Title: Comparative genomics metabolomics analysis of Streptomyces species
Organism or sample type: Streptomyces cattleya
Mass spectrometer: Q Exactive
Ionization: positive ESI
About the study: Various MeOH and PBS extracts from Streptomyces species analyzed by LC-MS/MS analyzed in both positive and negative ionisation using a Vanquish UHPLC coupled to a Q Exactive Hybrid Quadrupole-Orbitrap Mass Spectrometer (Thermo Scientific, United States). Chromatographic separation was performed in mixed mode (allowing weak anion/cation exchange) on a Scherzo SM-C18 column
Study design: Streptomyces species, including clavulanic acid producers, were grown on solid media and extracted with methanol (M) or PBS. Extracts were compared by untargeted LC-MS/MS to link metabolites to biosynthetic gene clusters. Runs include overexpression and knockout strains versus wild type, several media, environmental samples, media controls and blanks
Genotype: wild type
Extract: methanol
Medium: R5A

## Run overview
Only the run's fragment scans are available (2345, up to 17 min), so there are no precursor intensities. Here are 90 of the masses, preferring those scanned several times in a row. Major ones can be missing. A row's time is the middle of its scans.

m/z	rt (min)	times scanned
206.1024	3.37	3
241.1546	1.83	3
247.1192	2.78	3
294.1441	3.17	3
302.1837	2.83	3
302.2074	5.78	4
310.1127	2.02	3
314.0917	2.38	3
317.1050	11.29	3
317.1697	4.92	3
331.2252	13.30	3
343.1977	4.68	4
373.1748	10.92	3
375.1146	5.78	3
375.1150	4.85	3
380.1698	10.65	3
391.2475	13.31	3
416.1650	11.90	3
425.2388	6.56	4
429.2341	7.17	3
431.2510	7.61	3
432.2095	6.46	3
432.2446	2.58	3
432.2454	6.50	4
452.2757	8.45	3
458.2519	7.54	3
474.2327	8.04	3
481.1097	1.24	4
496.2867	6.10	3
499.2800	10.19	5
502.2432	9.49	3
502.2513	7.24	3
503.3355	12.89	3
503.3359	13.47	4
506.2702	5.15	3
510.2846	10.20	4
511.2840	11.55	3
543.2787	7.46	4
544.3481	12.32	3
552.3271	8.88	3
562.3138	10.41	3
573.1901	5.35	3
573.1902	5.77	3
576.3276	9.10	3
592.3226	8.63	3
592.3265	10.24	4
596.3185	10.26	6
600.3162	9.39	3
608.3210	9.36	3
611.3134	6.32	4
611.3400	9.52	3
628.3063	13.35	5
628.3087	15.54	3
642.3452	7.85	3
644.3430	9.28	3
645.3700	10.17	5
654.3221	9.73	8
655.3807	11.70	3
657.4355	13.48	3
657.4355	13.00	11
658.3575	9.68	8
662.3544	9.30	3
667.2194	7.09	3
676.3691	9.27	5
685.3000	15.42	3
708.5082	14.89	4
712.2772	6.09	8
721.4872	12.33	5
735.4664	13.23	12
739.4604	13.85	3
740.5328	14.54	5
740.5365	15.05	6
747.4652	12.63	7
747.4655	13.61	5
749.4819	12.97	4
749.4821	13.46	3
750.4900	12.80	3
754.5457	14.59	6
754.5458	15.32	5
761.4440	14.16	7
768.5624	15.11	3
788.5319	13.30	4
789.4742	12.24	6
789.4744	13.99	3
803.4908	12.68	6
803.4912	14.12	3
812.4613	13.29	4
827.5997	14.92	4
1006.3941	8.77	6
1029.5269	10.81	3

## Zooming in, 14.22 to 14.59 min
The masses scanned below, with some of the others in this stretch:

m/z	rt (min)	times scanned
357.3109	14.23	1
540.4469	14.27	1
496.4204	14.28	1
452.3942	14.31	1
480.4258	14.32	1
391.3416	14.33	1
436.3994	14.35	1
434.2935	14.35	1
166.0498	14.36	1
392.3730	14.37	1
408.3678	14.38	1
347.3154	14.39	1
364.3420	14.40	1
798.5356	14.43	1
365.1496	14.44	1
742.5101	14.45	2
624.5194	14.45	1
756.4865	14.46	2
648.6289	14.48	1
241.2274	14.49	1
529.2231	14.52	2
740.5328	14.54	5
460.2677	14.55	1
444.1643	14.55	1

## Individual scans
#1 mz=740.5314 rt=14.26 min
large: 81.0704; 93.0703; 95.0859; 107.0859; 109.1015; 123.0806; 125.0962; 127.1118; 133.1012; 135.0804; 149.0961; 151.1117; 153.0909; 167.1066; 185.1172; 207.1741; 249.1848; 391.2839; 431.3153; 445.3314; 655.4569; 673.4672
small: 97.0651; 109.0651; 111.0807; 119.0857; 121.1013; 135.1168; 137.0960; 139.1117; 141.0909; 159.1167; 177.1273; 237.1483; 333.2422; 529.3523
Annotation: [M+NH4]+ of C41H70O10; a weak lead is Nigericin, (28S)-, COC1CC(CC2CCC(C)C(C(C)C(C)=O)O2)OC2(OC(C)(C3CCC(C)(C4OC(C5OC(O)(CO)C(C)CC5C)CC4C)O3)CC2C)C1C or something close to it. Confidence 0.52.
Peak assignments: 673.4672: C40H65O8+; 655.4569: C40H63O7+; 445.3314: C28H45O4+; 431.3153: C27H43O4+; 391.2839: C24H39O4+; 333.2422: C21H33O3+; 249.1848: C16H25O2+; 237.1483: C14H21O3+; 207.1741: C14H23O+; 185.1172: C10H17O3+; 177.1273: C12H17O+; 167.1066: C10H15O2+; 159.1167: C12H15+; 153.0909: C9H13O2+; 151.1117: C10H15O+; 149.0961: C10H13O+; 141.0909: C8H13O2+; 139.1117: C9H15O+; 137.0960: C9H13O+; 135.1168: C10H15+; 135.0804: C9H11O+; 133.1012: C10H13+; 127.1118: C8H15O+; 125.0962: C8H13O+; 123.0806: C8H11O+; 121.1013: C9H13+; 119.0857: C9H11+; 111.0807: C7H11O+; 109.1015: C8H13+; 109.0651: C7H9O+; 107.0859: C8H11+; 97.0651: C6H9O+; 95.0859: C7H11+; 93.0703: C7H9+; 81.0704: C6H9+
Chance of each structure for C41H70O10 [M+NH4]+: 0.10 Nigericin, (28S)-, COC1CC(CC2CCC(C)C(C(C)C(C)=O)O2)OC2(OC(C)(C3CCC(C)(C4OC(C5OC(O)(CO)C(C)CC5C)CC4C)O3)CC2C)C1C; 0.05 Grisorixin methyl ester, COC(=O)C(C)C1OC(CC2CC(OC)C(C)C3(O2)OC(C)(C2CCC(C)(C4OC(C5OC(C)(O)C(C)CC5C)CC4C)O2)CC3C)CCC1C; 0.85 not listed

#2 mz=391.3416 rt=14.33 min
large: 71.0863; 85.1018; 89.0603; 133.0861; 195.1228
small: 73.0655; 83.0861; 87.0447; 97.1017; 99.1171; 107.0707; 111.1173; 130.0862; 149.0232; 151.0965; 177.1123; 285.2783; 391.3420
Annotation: Composition C22H47O5+; not identified further. May be an in-source fragment. Confidence 1.00.
Peak assignments: 391.3420: precursor; 195.1228: C8H19O5+; 151.0965: C6H15O4+; 107.0707: C4H11O3+; 85.1018: C6H13+; 71.0863: C5H11+

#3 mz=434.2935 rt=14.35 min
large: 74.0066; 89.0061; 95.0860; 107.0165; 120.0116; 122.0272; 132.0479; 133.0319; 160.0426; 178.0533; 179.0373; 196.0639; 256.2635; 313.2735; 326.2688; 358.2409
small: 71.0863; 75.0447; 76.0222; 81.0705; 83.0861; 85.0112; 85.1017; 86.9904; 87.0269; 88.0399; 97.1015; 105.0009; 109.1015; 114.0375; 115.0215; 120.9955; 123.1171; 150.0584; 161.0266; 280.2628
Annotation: [M+H]+ of C22H43NO5S; a weak lead is CCCCCCCCCCCCCCCC(=O)NC(CSCC(O)CO)C(=O)O or something close to it. Confidence 0.51.
Peak assignments: 358.2409: C19H36NO3S+ (loss of C3H8O2); 326.2688: C19H36NO3+; 313.2735: C19H37O3+; 256.2635: C16H34NO+; 196.0639: C6H14NO4S+; 179.0373: C6H11O4S+; 178.0533: C6H12NO3S+; 161.0266: C6H9O3S+; 160.0426: C6H10NO2S+; 150.0584: C5H12NO2S+; 133.0319: C5H9O2S+; 132.0479: C5H10NOS+; 122.0272: C3H8NO2S+; 120.9955: C3H5O3S+; 120.0116: C3H6NO2S+; 115.0215: C5H7OS+; 114.0375: C5H8NS+; 109.1015: C8H13+; 107.0165: C3H7O2S+; 105.0009: C3H5O2S+; 95.0860: C7H11+; 89.0061: C3H5OS+; 88.0399: C3H6NO2+; 87.0269: C4H7S+; 85.1017: C6H13+; 83.0861: C6H11+; 81.0705: C6H9+; 76.0222: C2H6NS+; 75.0447: C3H7O2+; 74.0066: C2H4NS+; 71.0863: C5H11+

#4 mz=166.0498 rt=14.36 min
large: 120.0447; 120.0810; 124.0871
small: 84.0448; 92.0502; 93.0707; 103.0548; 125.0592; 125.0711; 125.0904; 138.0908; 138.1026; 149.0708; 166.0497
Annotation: Composition C8H8NO3+; not identified further. Confidence 1.00.
Peak assignments: 166.0497: precursor; 120.0447: C7H6NO+ (loss of CH2O2); 92.0502: C6H6N+ (loss of C2H2O3); 84.0448: C4H6NO+ (loss of C4H2O2)
Chance of each structure for C8H7NO3 [M+H]+: 0.06 Formylanthranilic acid, O=CNc1ccccc1C(=O)O; 0.05 2,3-dihydro-1,3-benzoxazole-2-carboxylic acid, O=C(O)C1Nc2ccccc2O1; 0.03 Isatinic acid, Nc1ccccc1C(=O)C(=O)O; 0.86 not listed

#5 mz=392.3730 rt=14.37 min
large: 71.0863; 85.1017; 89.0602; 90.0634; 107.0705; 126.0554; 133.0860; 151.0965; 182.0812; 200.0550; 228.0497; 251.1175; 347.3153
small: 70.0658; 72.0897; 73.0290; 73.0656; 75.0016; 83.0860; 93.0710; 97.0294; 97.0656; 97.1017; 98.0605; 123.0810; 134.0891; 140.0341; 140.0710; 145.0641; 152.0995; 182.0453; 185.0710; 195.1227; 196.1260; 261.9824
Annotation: Ion C22H50NO4+, likely [M+NH4]+ of C22H46O4; structure open. Confidence 0.91. Likely class: Organooxygen compounds. A better scan would help confirm this.
Peak assignments: 347.3153: C20H43O4+ (loss of C2H7N); 151.0965: C6H15O4+; 107.0705: C4H11O3+; 97.1017: C7H13+; 85.1017: C6H13+; 83.0860: C6H11+; 71.0863: C5H11+
Chance of each structure for C22H46O4 [M+NH4]+: 0.45 2-[2-(2-hexadecoxyethoxy)ethoxy]ethanol, CCCCCCCCCCCCCCCCOCCOCCOCCO; 0.55 not listed

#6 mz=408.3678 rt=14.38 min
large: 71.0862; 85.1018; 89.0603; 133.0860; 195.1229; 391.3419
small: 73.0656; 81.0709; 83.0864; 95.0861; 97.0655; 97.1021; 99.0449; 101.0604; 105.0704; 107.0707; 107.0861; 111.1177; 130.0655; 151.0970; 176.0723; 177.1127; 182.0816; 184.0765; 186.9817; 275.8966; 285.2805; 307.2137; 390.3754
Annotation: [M+NH4]+ of C22H46O5; a weak lead is 2-[2-[2-(2-tetradecoxyethoxy)ethoxy]ethoxy]ethanol, CCCCCCCCCCCCCCOCCOCCOCCOCCO or something close to it. Confidence 0.67.
Peak assignments: 391.3419: C22H47O5+ (loss of NH3); 195.1229: C8H19O5+; 151.0970: C6H15O4+; 107.0707: C4H11O3+; 97.1021: C7H13+; 85.1018: C6H13+; 71.0862: C5H11+

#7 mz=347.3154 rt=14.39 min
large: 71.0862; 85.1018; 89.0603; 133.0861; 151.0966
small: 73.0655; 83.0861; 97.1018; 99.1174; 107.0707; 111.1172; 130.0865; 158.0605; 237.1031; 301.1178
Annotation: Composition C20H43O4+; not identified further. Confidence 1.00.
Peak assignments: 151.0966: C6H15O4+; 107.0707: C4H11O3+; 85.1018: C6H13+; 71.0862: C5H11+

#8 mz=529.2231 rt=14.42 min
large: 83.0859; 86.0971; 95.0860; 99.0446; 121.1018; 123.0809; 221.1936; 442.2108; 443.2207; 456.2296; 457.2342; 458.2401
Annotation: Best ion formula, uncertain: C33H29N4O3+. This ion alone may not settle the call.

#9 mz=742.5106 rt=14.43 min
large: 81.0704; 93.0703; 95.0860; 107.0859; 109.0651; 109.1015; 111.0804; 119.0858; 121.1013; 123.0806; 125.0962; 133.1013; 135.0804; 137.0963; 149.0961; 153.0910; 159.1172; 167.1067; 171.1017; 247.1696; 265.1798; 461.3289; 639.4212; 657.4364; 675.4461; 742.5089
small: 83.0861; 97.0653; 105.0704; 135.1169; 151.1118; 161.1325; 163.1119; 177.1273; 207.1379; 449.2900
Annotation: Tentatively Nigericin, COC1CC(CC2CCC(C)C(C(C)C(=O)O)O2)OC2(OC(C)(C3CCC(C)(C4OC(C5OC(O)(CO)C(C)CC5C)CC4C)O3)CC2C)C1C (C40H68O11, [M+NH4]+). Confidence 0.53.
Peak assignments: 742.5089: precursor; 675.4461: C39H63O9+; 657.4364: C39H61O8+; 449.2900: C26H41O6+; 265.1798: C16H25O3+; 247.1696: C16H23O2+; 207.1379: C13H19O2+; 177.1273: C12H17O+; 171.1017: C9H15O3+; 167.1067: C10H15O2+; 163.1119: C11H15O+; 161.1325: C12H17+; 159.1172: C12H15+; 153.0910: C9H13O2+; 151.1118: C10H15O+; 149.0961: C10H13O+; 137.0963: C9H13O+; 135.1169: C10H15+; 135.0804: C9H11O+; 133.1013: C10H13+; 125.0962: C8H13O+; 123.0806: C8H11O+; 121.1013: C9H13+; 119.0858: C9H11+; 111.0804: C7H11O+; 109.1015: C8H13+; 109.0651: C7H9O+; 107.0859: C8H11+; 105.0704: C8H9+; 97.0653: C6H9O+; 95.0860: C7H11+; 93.0703: C7H9+; 83.0861: C6H11+; 81.0704: C6H9+
Chance of each structure for C40H68O11 [M+NH4]+: 0.53 Nigericin, COC1CC(CC2CCC(C)C(C(C)C(=O)O)O2)OC2(OC(C)(C3CCC(C)(C4OC(C5OC(O)(CO)C(C)CC5C)CC4C)O3)CC2C)C1C; 0.12 Abierixin, COC1CC(CC(O)CCC(C)C=C(C)C(=O)O)OC2(OC(C)(C3CCC(C)(C4OC(C5OC(O)(CO)C(C)CC5C)CC4C)O3)CC2C)C1C; 0.04 CC1CC(C)C(O)(CO)OC1C1CC(C)C(C2(C)CCC(C3(C)CC(C)C4(OC(CC5CCC(C)C(C(C)C(=O)O)O5)CC(CO)C4C)O3)O2)O1; 0.31 not listed

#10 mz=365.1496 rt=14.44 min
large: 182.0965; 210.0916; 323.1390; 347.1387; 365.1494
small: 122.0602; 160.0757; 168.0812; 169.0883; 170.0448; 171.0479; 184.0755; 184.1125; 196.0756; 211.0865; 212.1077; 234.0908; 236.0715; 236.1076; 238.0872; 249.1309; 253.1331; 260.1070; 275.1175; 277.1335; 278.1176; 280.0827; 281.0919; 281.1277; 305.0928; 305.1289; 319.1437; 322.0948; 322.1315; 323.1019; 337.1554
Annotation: Ion C21H21N2O4+, likely [M+H]+ of C21H20N2O4; structure open. Confidence 0.88.
Peak assignments: 365.1494: precursor; 347.1387: C21H19N2O3+ (loss of H2O); 337.1554: C20H21N2O3+ (loss of CO); 323.1390: C19H19N2O3+ (loss of C2H2O); 322.1315: C19H18N2O3+•; 319.1437: C20H19N2O2+ (loss of CH2O2); 305.1289: C19H17N2O2+ (loss of C2H4O2); 305.0928: C18H13N2O3+ (loss of C3H8O); 281.0919: C16H13N2O3+ (loss of C5H8O); 278.1176: C18H16NO2+ (loss of C3H5NO2); 277.1335: C18H17N2O+ (loss of C3H4O3); 260.1070: C18H14NO+; 253.1331: C16H17N2O+; 238.0872: C15H12NO2+; 236.1076: C16H14NO+; 236.0715: C15H10NO2+; 234.0908: C16H12NO+; 211.0865: C13H11N2O+; 210.0916: C14H12NO+; 196.0756: C13H10NO+; 184.1125: C13H14N+; 184.0755: C12H10NO+; 182.0965: C13H12N+; 170.0448: C7H8NO4+; 168.0812: C12H10N+; 160.0757: C10H10NO+

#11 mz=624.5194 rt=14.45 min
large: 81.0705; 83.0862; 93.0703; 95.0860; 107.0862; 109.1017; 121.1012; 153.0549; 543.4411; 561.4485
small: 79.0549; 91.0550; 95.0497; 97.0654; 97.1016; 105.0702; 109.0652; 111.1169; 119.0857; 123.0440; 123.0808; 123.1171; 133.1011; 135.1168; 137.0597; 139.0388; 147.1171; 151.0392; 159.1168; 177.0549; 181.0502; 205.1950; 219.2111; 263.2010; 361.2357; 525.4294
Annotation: [M+NH4]+ of C37H66O6; a weak lead is CCCCCC(=O)CCCCCCC(O)C1CCC(C(O)CCCCCCCCCCCCCCC2=CC(C)OC2=O)O1 or something close to it. Confidence 0.50. Likely class: Fatty Acyls.
Peak assignments: 543.4411: C35H59O4+; 181.0502: C9H9O4+; 153.0549: C8H9O3+; 151.0392: C8H7O3+; 147.1171: C11H15+; 139.0388: C7H7O3+; 137.0597: C8H9O2+; 135.1168: C10H15+; 133.1011: C10H13+; 123.1171: C9H15+; 121.1012: C9H13+; 119.0857: C9H11+; 109.1017: C8H13+; 109.0652: C7H9O+; 107.0862: C8H11+; 105.0702: C8H9+; 97.1016: C7H13+; 97.0654: C6H9O+; 95.0860: C7H11+; 93.0703: C7H9+; 91.0550: C7H7+; 83.0862: C6H11+; 81.0705: C6H9+; 79.0549: C6H7+

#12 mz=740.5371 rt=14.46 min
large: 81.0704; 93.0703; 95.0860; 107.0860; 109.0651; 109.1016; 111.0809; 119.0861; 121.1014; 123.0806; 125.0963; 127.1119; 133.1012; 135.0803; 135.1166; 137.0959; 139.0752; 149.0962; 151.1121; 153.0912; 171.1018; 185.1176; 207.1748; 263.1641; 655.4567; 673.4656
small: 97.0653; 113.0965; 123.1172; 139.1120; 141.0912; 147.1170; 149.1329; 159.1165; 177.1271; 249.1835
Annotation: Fragments with one fitting formula: 171.1018 C9H15O3+, 151.1121 C10H15O+, 149.1329 C11H17+, 149.0962 C10H13O+, 147.1170 C11H15+, 141.0912 C8H13O2+, 139.1120 C9H15O+, 137.0959 C9H13O+, 135.0803 C9H11O+, 133.1012 C10H13+, 127.1119 C8H15O+, 125.0963 C8H13O+, 123.1172 C9H15+, 123.0806 C8H11O+, 121.1014 C9H13+, 119.0861 C9H11+, 113.0965 C7H13O+, 111.0809 C7H11O+, 109.1016 C8H13+, 109.0651 C7H9O+, 107.0860 C8H11+, 97.0653 C6H9O+, 95.0860 C7H11+, 93.0703 C7H9+, 81.0704 C6H9+. Formula: undetermined. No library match.

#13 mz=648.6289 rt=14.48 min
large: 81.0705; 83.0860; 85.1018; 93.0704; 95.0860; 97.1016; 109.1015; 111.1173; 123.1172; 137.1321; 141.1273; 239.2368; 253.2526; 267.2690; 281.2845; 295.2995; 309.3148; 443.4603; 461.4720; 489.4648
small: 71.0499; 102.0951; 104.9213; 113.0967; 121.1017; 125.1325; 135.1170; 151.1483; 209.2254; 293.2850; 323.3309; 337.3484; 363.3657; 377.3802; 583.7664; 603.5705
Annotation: Best ion formula, uncertain: C42H82NO3+. Confidence 0.65.
Peak assignments: 603.5705: C40H75O3+ (loss of C2H7N); 461.4720: C32H61O+; 323.3309: C22H43O+; 309.3148: C21H41O+; 295.2995: C20H39O+; 293.2850: C20H37O+; 281.2845: C19H37O+; 267.2690: C18H35O+; 253.2526: C17H33O+; 239.2368: C16H31O+; 151.1483: C11H19+; 141.1273: C9H17O+; 137.1321: C10H17+; 135.1170: C10H15+; 125.1325: C9H17+; 123.1172: C9H15+; 121.1017: C9H13+; 113.0967: C7H13O+; 111.1173: C8H15+; 109.1015: C8H13+; 97.1016: C7H13+; 95.0860: C7H11+; 93.0704: C7H9+; 85.1018: C6H13+; 83.0860: C6H11+; 81.0705: C6H9+; 71.0499: C4H7O+

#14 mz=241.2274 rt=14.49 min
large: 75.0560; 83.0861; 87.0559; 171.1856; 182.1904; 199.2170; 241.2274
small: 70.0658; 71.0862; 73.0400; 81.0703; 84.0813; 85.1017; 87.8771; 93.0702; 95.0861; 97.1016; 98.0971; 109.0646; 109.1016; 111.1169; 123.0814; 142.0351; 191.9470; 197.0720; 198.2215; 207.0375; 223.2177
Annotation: Composition C14H29N2O+; not identified further. Confidence 0.96.
Peak assignments: 241.2274: precursor; 199.2170: C12H27N2+ (loss of C2H2O); 182.1904: C12H24N+ (loss of C2H5NO); 171.1856: C10H23N2+ (loss of C4H6O); 97.1016: C7H13+; 95.0861: C7H11+; 87.0559: C3H7N2O+; 84.0813: C5H10N+; 83.0861: C6H11+; 81.0703: C6H9+; 75.0560: C2H7N2O+; 71.0862: C5H11+; 70.0658: C4H8N+

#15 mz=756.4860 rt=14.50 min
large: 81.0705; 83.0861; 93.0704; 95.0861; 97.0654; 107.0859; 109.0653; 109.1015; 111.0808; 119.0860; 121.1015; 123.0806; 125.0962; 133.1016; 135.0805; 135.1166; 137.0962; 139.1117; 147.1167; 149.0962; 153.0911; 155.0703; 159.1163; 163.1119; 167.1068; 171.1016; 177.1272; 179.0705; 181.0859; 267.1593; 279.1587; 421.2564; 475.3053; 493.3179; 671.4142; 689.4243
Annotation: Ion C40H70NO12+, likely [M+NH4]+ of C40H66O12; structure open. Confidence 0.90.
Peak assignments: 493.3179: C28H45O7+; 475.3053: C28H43O6+; 279.1587: C16H23O4+; 267.1593: C15H23O4+; 181.0859: C10H13O3+; 179.0705: C10H11O3+; 177.1272: C12H17O+; 171.1016: C9H15O3+; 167.1068: C10H15O2+; 163.1119: C11H15O+; 159.1163: C12H15+; 155.0703: C8H11O3+; 153.0911: C9H13O2+; 149.0962: C10H13O+; 147.1167: C11H15+; 139.1117: C9H15O+; 137.0962: C9H13O+; 135.1166: C10H15+; 135.0805: C9H11O+; 133.1016: C10H13+; 125.0962: C8H13O+; 123.0806: C8H11O+; 121.1015: C9H13+; 119.0860: C9H11+; 111.0808: C7H11O+; 109.1015: C8H13+; 109.0653: C7H9O+; 107.0859: C8H11+; 97.0654: C6H9O+; 95.0861: C7H11+; 93.0704: C7H9+; 83.0861: C6H11+; 81.0705: C6H9+

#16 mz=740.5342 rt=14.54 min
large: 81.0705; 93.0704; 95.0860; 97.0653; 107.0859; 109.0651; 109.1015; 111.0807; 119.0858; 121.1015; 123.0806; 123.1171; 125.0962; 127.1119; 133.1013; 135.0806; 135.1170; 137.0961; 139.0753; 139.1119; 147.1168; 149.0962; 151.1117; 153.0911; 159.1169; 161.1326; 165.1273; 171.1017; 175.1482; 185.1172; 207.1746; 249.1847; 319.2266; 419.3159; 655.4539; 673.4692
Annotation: Fragments with one fitting formula: 171.1017 C9H15O3+, 165.1273 C11H17O+, 161.1326 C12H17+, 159.1169 C12H15+, 151.1117 C10H15O+, 149.0962 C10H13O+, 147.1168 C11H15+, 139.1119 C9H15O+, 137.0961 C9H13O+, 135.1170 C10H15+, 135.0806 C9H11O+, 133.1013 C10H13+, 127.1119 C8H15O+, 125.0962 C8H13O+, 123.1171 C9H15+, 123.0806 C8H11O+, 121.1015 C9H13+, 119.0858 C9H11+, 111.0807 C7H11O+, 109.1015 C8H13+, 109.0651 C7H9O+, 107.0859 C8H11+, 97.0653 C6H9O+, 95.0860 C7H11+, 93.0704 C7H9+, 81.0705 C6H9+. Formula: undetermined. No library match.

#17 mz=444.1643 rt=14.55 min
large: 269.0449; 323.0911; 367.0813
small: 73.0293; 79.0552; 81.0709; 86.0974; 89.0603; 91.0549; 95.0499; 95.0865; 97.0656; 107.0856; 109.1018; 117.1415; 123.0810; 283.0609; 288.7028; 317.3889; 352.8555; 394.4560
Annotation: Fragments with one fitting formula: 109.1018 C8H13+. Ranked ion formulas (unconfirmed): C23H26NO8+ 0.13. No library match.

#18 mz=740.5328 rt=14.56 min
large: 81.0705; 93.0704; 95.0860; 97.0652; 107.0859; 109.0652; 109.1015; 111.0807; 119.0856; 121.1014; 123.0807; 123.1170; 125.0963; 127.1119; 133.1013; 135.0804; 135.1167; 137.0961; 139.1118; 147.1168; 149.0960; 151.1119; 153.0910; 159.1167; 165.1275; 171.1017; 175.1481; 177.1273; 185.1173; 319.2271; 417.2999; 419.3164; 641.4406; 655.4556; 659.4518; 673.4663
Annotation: Ion C41H74NO10+, likely [M+NH4]+ of C41H70O10; structure open. Confidence 0.78.
Peak assignments: 659.4518: C39H63O8+; 641.4406: C39H61O7+; 419.3164: C26H43O4+; 417.2999: C26H41O4+; 319.2271: C20H31O3+; 185.1173: C10H17O3+; 177.1273: C12H17O+; 175.1481: C13H19+; 171.1017: C9H15O3+; 165.1275: C11H17O+; 159.1167: C12H15+; 153.0910: C9H13O2+; 151.1119: C10H15O+; 149.0960: C10H13O+; 147.1168: C11H15+; 139.1118: C9H15O+; 137.0961: C9H13O+; 135.1167: C10H15+; 135.0804: C9H11O+; 133.1013: C10H13+; 127.1119: C8H15O+; 125.0963: C8H13O+; 123.1170: C9H15+; 123.0807: C8H11O+; 121.1014: C9H13+; 119.0856: C9H11+; 111.0807: C7H11O+; 109.1015: C8H13+; 109.0652: C7H9O+; 107.0859: C8H11+; 97.0652: C6H9O+; 95.0860: C7H11+; 93.0704: C7H9+; 81.0705: C6H9+

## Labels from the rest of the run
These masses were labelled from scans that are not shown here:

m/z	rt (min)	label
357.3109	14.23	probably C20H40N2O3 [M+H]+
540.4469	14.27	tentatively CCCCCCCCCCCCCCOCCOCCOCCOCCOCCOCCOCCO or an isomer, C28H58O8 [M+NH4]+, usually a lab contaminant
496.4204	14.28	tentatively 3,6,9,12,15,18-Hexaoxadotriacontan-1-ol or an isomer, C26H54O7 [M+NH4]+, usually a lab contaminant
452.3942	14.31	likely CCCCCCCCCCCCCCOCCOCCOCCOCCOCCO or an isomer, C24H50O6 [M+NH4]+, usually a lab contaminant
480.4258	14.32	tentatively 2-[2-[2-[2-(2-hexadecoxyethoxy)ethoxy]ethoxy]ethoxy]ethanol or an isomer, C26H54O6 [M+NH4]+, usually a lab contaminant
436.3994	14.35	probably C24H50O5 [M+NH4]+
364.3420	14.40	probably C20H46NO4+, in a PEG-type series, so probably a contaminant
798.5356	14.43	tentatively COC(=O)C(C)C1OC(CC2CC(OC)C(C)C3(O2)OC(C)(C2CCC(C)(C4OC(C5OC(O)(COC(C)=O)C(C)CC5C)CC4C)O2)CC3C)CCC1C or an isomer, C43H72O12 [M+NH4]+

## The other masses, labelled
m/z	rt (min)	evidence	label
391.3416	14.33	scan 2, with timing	probably [M+H]+ of the molecule that gives 408.3678 (C22H46O5), usually a lab contaminant
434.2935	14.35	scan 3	tentatively CCCCCCCCCCCCCCCC(=O)NC(CSCC(O)CO)C(=O)O or an isomer, C22H43NO5S [M+H]+
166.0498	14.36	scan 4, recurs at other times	C8H8NO3+ (perhaps background, or a peak's tail)
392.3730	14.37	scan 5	probably C22H46O4 [M+NH4]+
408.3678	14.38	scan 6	tentatively 2-[2-[2-(2-tetradecoxyethoxy)ethoxy]ethoxy]ethanol or an isomer, C22H46O5 [M+NH4]+, usually a lab contaminant
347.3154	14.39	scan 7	C20H43O4+
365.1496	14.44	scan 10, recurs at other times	probably C21H20N2O4 [M+H]+ (perhaps background, or a peak's tail)
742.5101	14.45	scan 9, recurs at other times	tentatively Nigericin, C40H68O11 [M+NH4]+ (perhaps background, or a peak's tail)
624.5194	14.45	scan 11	tentatively CCCCCC(=O)CCCCCCC(O)C1CCC(C(O)CCCCCCCCCCCCCCC2=CC(C)OC2=O)O1 or an isomer, C37H66O6 [M+NH4]+
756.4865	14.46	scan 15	probably C40H66O12 [M+NH4]+
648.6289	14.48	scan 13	tentatively C42H82NO3+
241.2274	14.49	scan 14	C14H29N2O+
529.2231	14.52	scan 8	tentatively C33H29N4O3+
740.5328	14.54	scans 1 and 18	tentatively Nigericin, (28S)- or an isomer, C41H70O10 [M+NH4]+
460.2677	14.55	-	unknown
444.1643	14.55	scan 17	unknown

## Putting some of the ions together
- At 14.38 min, 2 masses probably come from one molecule, tentatively 2-[2-[2-(2-tetradecoxyethoxy)ethoxy]ethoxy]ethanol or an isomer (C22H46O5), usually a lab contaminant: 408.3678 [M+NH4]+ and 391.3416 [M+H]+.